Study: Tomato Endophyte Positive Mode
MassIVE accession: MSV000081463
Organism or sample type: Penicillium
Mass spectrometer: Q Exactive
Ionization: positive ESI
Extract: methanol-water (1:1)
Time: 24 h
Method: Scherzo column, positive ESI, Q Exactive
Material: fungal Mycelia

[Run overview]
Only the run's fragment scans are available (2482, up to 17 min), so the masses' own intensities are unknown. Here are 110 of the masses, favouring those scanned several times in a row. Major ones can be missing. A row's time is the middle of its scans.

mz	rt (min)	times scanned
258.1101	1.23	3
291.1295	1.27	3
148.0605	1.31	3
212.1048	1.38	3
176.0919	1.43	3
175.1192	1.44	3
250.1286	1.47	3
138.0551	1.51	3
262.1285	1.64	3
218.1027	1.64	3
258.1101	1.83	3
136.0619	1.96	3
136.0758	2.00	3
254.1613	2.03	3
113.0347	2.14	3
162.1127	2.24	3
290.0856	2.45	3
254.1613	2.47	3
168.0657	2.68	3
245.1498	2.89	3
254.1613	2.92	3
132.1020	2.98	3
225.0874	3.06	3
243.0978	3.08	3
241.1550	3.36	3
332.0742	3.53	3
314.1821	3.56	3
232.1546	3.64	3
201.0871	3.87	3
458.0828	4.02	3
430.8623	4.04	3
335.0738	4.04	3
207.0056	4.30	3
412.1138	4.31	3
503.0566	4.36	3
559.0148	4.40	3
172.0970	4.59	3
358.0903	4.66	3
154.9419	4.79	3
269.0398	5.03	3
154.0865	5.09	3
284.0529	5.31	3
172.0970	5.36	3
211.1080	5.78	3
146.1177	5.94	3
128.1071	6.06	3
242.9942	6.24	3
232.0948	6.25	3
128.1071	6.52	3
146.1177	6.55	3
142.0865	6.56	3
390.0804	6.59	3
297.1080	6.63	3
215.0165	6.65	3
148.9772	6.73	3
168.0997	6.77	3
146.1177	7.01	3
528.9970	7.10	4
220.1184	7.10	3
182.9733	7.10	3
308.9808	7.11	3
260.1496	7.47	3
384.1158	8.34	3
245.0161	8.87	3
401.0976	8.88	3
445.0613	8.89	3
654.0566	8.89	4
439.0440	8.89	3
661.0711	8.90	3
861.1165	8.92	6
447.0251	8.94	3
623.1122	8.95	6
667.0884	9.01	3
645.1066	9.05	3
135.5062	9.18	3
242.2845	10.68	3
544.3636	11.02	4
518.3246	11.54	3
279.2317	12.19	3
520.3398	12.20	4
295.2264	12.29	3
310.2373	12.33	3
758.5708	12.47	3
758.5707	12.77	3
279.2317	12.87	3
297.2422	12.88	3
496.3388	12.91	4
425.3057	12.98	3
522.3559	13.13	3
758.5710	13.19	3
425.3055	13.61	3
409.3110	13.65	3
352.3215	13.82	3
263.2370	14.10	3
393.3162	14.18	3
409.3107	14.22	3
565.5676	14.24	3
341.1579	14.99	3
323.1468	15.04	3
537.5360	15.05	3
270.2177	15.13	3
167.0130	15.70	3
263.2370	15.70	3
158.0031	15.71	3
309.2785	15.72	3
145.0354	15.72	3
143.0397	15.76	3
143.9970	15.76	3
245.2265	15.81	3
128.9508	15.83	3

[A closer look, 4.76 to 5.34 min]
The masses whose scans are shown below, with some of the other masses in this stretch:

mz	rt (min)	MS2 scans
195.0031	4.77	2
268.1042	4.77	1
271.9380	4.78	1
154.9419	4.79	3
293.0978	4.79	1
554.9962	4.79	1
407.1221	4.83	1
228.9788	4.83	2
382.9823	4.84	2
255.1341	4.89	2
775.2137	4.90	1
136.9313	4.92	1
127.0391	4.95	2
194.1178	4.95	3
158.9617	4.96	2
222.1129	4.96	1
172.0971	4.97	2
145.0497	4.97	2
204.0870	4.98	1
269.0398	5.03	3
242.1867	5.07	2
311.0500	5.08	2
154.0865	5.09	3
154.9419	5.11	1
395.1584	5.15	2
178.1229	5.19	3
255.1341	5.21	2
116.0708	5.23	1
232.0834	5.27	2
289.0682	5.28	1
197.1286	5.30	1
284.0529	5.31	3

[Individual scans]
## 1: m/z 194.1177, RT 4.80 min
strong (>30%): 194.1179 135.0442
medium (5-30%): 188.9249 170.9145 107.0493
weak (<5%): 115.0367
Tentatively (4-carboxyphenyl)methyl-trimethylazanium, C[N+](C)(C)Cc1ccc(C(=O)O)cc1 (C11H16NO2, [M]+).
Candidates for C11H16NO2 [M]+, with the chance of each:
  (4-carboxyphenyl)methyl-trimethylazanium, C[N+](C)(C)Cc1ccc(C(=O)O)cc1: 0.53
  (3-carboxyphenyl)methyl-trimethylazanium, C[N+](C)(C)Cc1cccc(C(=O)O)c1: 0.03
  not listed: 0.44
Annotated peaks:
  107.0493 C7H7O+
  135.0442 C8H7O2+
  194.1179 C11H16NO2+ precursor

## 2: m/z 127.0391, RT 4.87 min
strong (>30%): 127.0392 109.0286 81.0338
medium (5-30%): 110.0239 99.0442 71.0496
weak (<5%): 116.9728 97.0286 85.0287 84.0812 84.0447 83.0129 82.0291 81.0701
Ion formula C6H7O3+; adduct and structure open.
Annotated peaks:
  71.0496 C4H7O+
  81.0338 C5H5O+
  99.0442 C5H7O2+
  109.0286 C6H5O2+
  127.0392 C6H7O3+ precursor

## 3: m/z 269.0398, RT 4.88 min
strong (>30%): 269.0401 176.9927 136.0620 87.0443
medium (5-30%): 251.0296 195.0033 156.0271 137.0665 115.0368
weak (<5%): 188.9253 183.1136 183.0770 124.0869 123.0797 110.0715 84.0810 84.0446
Likely formula C6H15O8P ([M+Na]+, ion C6H15NaO8P+).
Candidates for C6H15O8P [M+Na]+, with the chance of each:
  glycero-3-phospho-(1'-glycerol), O=P(O)(OCC(O)CO)OCC(O)CO: 0.49
  bis(1,3-dihydroxypropan-2-yl) hydrogen phosphate, O=P(O)(OC(CO)CO)OC(CO)CO: 0.05
  not listed: 0.46
Annotated peaks:
  87.0443 C4H7O2+
  115.0368 C3H8NaO3+
  176.9927 C3H7NaO5P+
  195.0033 C3H9NaO6P+
  251.0296 C6H13NaO7P+
  269.0401 C6H15NaO8P+ precursor

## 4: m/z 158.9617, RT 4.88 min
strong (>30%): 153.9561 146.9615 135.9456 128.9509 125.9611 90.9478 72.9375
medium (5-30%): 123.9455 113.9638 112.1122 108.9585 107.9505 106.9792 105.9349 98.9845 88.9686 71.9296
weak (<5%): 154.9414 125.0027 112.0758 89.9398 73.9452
Reads as salt cluster ion.

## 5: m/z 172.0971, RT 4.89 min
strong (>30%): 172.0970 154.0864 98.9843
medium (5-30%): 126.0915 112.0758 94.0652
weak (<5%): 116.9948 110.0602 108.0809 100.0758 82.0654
Ion formula C8H14NO3+; adduct and structure open.

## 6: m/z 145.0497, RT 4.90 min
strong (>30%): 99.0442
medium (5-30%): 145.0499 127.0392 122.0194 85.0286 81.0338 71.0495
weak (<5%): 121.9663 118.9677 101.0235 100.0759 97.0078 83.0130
Ion formula C6H9O4+; adduct and structure open.
Annotated peaks:
  71.0495 C4H7O+
  81.0338 C5H5O+
  85.0286 C4H5O2+
  99.0442 C5H7O2+
  127.0392 C6H7O3+
  145.0499 C6H9O4+ precursor

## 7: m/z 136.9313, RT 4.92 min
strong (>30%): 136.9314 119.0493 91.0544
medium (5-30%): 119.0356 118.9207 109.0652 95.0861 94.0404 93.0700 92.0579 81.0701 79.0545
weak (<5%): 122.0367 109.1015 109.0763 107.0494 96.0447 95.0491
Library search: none. No formula scored well.

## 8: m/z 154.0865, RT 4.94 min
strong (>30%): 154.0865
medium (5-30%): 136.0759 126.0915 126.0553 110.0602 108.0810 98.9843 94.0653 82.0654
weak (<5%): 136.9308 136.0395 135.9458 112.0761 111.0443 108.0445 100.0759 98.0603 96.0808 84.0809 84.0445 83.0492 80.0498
Ion formula C8H12NO2+; adduct and structure open.
Annotated peaks:
  80.0498 C5H6N+
  82.0654 C5H8N+
  83.0492 C5H7O+
  84.0445 C4H6NO+
  84.0809 C5H10N+
  94.0653 C6H8N+
  96.0808 C6H10N+
  98.0603 C5H8NO+
  100.0759 C5H10NO+
  108.0445 C6H6NO+
  108.0810 C7H10N+
  110.0602 C6H8NO+
  111.0443 C6H7O2+
  112.0761 C6H10NO+
  126.0553 C6H8NO2+
  126.0915 C7H12NO+
  136.0759 C8H10NO+
  154.0865 C8H12NO2+ precursor

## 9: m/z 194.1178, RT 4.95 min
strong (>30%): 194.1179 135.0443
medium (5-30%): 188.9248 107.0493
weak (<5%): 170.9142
Ion formula C11H16NO2+; adduct and structure open.
Annotated peaks:
  107.0493 C7H7O+
  135.0443 C8H7O2+
  194.1179 C11H16NO2+ precursor

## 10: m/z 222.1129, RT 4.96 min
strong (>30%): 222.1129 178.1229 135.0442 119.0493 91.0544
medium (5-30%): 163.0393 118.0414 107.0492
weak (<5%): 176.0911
Ion formula C12H16NO3+; adduct and structure open.
Annotated peaks:
  91.0544 C7H7+
  107.0492 C7H7O+
  118.0414 C8H6O+•
  119.0493 C8H7O+
  135.0442 C8H7O2+
  163.0393 C9H7O3+
  178.1229 C11H16NO+
  222.1129 C12H16NO3+ precursor

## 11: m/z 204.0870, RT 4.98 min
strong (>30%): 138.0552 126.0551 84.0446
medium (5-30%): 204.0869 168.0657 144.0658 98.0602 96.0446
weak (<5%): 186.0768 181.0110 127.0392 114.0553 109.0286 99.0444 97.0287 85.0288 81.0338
C8H15NO6, seen as [M+H-H2O]+. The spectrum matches N-acetylglucosamine, CC(=O)NC1C(O)OC(CO)C(O)C1O (MSI level 2). Could also be N-Acetyl-D-Mannosamine (CC(O)=NC(C=O)C(O)C(O)C(O)CO).
Annotated peaks:
  81.0338 C5H5O+
  84.0446 C4H6NO+
  96.0446 C5H6NO+
  97.0287 C5H5O2+
  98.0602 C5H8NO+
  99.0444 C5H7O2+
  109.0286 C6H5O2+
  114.0553 C5H8NO2+
  126.0551 C6H8NO2+
  127.0392 C6H7O3+
  138.0552 C7H8NO2+
  144.0658 C6H10NO3+
  168.0657 C8H10NO3+
  186.0768 C8H12NO4+
  204.0869 C8H14NO5+ precursor

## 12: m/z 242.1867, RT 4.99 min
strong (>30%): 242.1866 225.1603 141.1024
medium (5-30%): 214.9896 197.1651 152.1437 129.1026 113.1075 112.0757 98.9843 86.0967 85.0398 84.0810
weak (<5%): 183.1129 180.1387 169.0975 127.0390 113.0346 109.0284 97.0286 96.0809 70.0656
Likely formula C12H23N3O2 ([M+H]+, ion C12H24N3O2+).
Candidates for C12H23N3O2 [M+H]+, with the chance of each:
  3-(4-aminobutyl)-6-(2-methylpropyl)piperazine-2,5-dione, CC(C)CC1NC(=O)C(CCCCN)NC1=O: 0.40
  3-(4-aminobutyl)-6-[(2S)-butan-2-yl]piperazine-2,5-dione, CCC(C)C1NC(=O)C(CCCCN)NC1=O (in silico): 0.10
  not listed: 0.50
Annotated peaks:
  70.0656 C4H8N+
  84.0810 C5H10N+
  85.0398 C3H5N2O+
  86.0967 C5H12N+
  96.0809 C6H10N+
  112.0757 C6H10NO+
  113.1075 C6H13N2+
  129.1026 C6H13N2O+
  141.1024 C7H13N2O+
  152.1437 C10H18N+
  169.0975 C8H13N2O2+
  197.1651 C11H21N2O+
  225.1603 C12H21N2O2+
  242.1866 C12H24N3O2+ precursor

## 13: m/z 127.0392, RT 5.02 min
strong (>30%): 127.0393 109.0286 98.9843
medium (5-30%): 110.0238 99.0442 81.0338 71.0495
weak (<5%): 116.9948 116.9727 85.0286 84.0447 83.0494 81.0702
Ion formula C6H7O3+; adduct and structure open.
Annotated peaks:
  71.0495 C4H7O+
  81.0338 C5H5O+
  99.0442 C5H7O2+
  109.0286 C6H5O2+
  127.0393 C6H7O3+ precursor

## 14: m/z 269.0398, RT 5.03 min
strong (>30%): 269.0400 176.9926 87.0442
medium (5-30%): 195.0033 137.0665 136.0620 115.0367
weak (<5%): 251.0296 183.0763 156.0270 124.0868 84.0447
Likely formula C6H15O8P ([M+Na]+, ion C6H15NaO8P+).
Candidates for C6H15O8P [M+Na]+, with the chance of each:
  glycero-3-phospho-(1'-glycerol), O=P(O)(OCC(O)CO)OCC(O)CO: 0.51
  bis(1,3-dihydroxypropan-2-yl) hydrogen phosphate, O=P(O)(OC(CO)CO)OC(CO)CO: 0.07
  O=P(O)(OCC(O)CO)OC(CO)CO: 0.04
  not listed: 0.38
Annotated peaks:
  87.0442 C4H7O2+
  115.0367 C3H8NaO3+
  176.9926 C3H7NaO5P+
  195.0033 C3H9NaO6P+
  251.0296 C6H13NaO7P+
  269.0400 C6H15NaO8P+ precursor

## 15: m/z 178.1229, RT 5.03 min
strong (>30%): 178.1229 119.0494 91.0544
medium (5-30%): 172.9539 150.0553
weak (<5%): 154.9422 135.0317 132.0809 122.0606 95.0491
Ion formula C11H16NO+; adduct and structure open.
Annotated peaks:
  91.0544 C7H7+
  119.0494 C8H7O+
  178.1229 C11H16NO+ precursor

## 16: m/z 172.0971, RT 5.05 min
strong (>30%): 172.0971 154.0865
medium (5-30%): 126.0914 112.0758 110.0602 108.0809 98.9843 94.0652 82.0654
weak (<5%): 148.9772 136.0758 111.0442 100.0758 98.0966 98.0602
Likely formula C8H13NO3 ([M+H]+, ion C8H14NO3+).
Annotated peaks:
  82.0654 C5H8N+
  94.0652 C6H8N+
  100.0758 C5H10NO+
  108.0809 C7H10N+
  110.0602 C6H8NO+
  112.0758 C6H10NO+
  126.0914 C7H12NO+
  154.0865 C8H12NO2+
  172.0971 C8H14NO3+ precursor

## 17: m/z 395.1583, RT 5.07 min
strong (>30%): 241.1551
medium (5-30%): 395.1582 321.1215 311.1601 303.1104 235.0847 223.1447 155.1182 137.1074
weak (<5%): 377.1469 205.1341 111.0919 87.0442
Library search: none. Formula candidates: C20H24N2NaO5+, score 0.54. If right, neutral C20H24N2O5, [M+Na]+. Assuming C20H24N2NaO5+: assigned ions: 321.1215 C17H18N2NaO3+, 303.1104 C17H16N2NaO2+, 241.1551 C12H21N2O3+, 235.0847 C13H12N2NaO+, 223.1447 C12H19N2O2+, 155.1182 C8H15N2O+, 137.1074 C8H13N2+.

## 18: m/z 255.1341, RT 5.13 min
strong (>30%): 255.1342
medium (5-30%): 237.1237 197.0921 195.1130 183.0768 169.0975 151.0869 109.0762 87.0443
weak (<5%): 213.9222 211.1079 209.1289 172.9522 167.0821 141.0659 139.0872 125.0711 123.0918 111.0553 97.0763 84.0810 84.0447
Ion formula C12H19N2O4+; adduct and structure open.
Annotated peaks:
  84.0447 C4H6NO+
  87.0443 C4H7O2+
  97.0763 C5H9N2+
  109.0762 C6H9N2+
  123.0918 C7H11N2+
  125.0711 C6H9N2O+
  139.0872 C7H11N2O+
  141.0659 C6H9N2O2+
  151.0869 C8H11N2O+
  169.0975 C8H13N2O2+
  183.0768 C8H11N2O3+
  195.1130 C10H15N2O2+
  197.0921 C9H13N2O3+
  211.1079 C10H15N2O3+
  237.1237 C12H17N2O3+
  255.1342 C12H19N2O4+ precursor

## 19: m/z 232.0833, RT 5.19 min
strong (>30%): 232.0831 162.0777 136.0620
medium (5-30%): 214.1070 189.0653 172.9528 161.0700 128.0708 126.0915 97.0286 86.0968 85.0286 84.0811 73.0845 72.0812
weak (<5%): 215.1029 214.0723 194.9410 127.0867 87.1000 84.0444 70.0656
Ion formula C10H10N5O2+; adduct and structure open.
Annotated peaks:
  85.0286 C4H5O2+
  97.0286 C5H5O2+
  136.0620 C5H6N5+
  162.0777 C7H8N5+
  232.0831 C10H10N5O2+ precursor

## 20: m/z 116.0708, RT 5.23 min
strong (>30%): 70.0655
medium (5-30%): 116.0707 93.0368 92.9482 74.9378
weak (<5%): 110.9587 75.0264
Likely Proline, O=C(O)C1CCCN1 or a close isomer (C5H9NO2, [M+H]+).
Candidates for C5H9NO2 [M+H]+, with the chance of each:
  Proline, O=C(O)C1CCCN1: 0.48
  not listed: 0.52
Annotated peaks:
  70.0655 C4H8N+
  116.0707 C5H10NO2+ precursor

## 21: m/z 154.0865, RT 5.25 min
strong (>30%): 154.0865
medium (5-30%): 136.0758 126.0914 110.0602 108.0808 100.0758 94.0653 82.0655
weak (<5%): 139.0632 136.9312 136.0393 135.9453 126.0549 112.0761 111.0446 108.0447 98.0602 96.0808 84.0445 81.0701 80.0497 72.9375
Ion formula C8H12NO2+; adduct and structure open.
Annotated peaks:
  80.0497 C5H6N+
  81.0701 C6H9+
  82.0655 C5H8N+
  84.0445 C4H6NO+
  94.0653 C6H8N+
  96.0808 C6H10N+
  98.0602 C5H8NO+
  100.0758 C5H10NO+
  108.0447 C6H6NO+
  108.0808 C7H10N+
  110.0602 C6H8NO+
  111.0446 C6H7O2+
  112.0761 C6H10NO+
  126.0549 C6H8NO2+
  126.0914 C7H12NO+
  136.0758 C8H10NO+
  154.0865 C8H12NO2+ precursor

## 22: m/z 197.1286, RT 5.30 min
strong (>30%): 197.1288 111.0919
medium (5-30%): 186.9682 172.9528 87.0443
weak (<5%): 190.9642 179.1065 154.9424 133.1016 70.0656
Ion formula C10H17N2O2+; adduct and structure open.
Annotated peaks:
  70.0656 C4H8N+
  87.0443 C4H7O2+
  111.0919 C6H11N2+
  197.1288 C10H17N2O2+ precursor

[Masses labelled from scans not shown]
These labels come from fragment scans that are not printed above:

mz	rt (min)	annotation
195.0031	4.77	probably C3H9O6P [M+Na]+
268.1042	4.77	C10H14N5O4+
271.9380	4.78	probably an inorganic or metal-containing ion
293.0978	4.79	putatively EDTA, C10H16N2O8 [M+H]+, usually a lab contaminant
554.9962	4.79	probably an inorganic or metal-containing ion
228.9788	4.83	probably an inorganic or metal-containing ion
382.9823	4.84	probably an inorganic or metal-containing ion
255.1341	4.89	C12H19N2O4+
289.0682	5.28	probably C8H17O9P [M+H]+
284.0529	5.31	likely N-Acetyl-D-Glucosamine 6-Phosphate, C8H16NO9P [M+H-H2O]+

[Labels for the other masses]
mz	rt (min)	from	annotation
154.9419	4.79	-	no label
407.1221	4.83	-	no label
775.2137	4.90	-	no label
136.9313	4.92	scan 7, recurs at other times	no label (perhaps background, or a peak's tail)
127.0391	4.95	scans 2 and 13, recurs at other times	C6H7O3+ (perhaps background, or a peak's tail)
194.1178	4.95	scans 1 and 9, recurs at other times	tentatively (4-carboxyphenyl)methyl-trimethylazanium, C11H16NO2 [M]+, usually a lab contaminant (perhaps background, or a peak's tail)
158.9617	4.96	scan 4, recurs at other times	probably a salt cluster ion (perhaps background, or a peak's tail)
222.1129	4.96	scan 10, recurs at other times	C12H16NO3+ (perhaps background, or a peak's tail)
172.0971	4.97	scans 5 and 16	probably C8H13NO3 [M+H]+
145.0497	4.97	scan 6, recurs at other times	C6H9O4+ (perhaps background, or a peak's tail)
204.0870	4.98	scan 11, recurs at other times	putatively N-acetylglucosamine or an isomer, C8H15NO6 [M+H-H2O]+ (perhaps background, or a peak's tail)
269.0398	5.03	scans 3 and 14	probably C6H15O8P [M+Na]+
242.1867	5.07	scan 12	probably C12H23N3O2 [M+H]+
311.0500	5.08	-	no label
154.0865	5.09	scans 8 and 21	C8H12NO2+
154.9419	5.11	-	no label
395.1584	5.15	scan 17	no label
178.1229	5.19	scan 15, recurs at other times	C11H16NO+ (perhaps background, or a peak's tail)
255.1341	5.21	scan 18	C12H19N2O4+
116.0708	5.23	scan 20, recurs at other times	likely Proline or an isomer, C5H9NO2 [M+H]+ (perhaps background, or a peak's tail)
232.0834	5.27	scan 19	C10H10N5O2+
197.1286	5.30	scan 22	C10H17N2O2+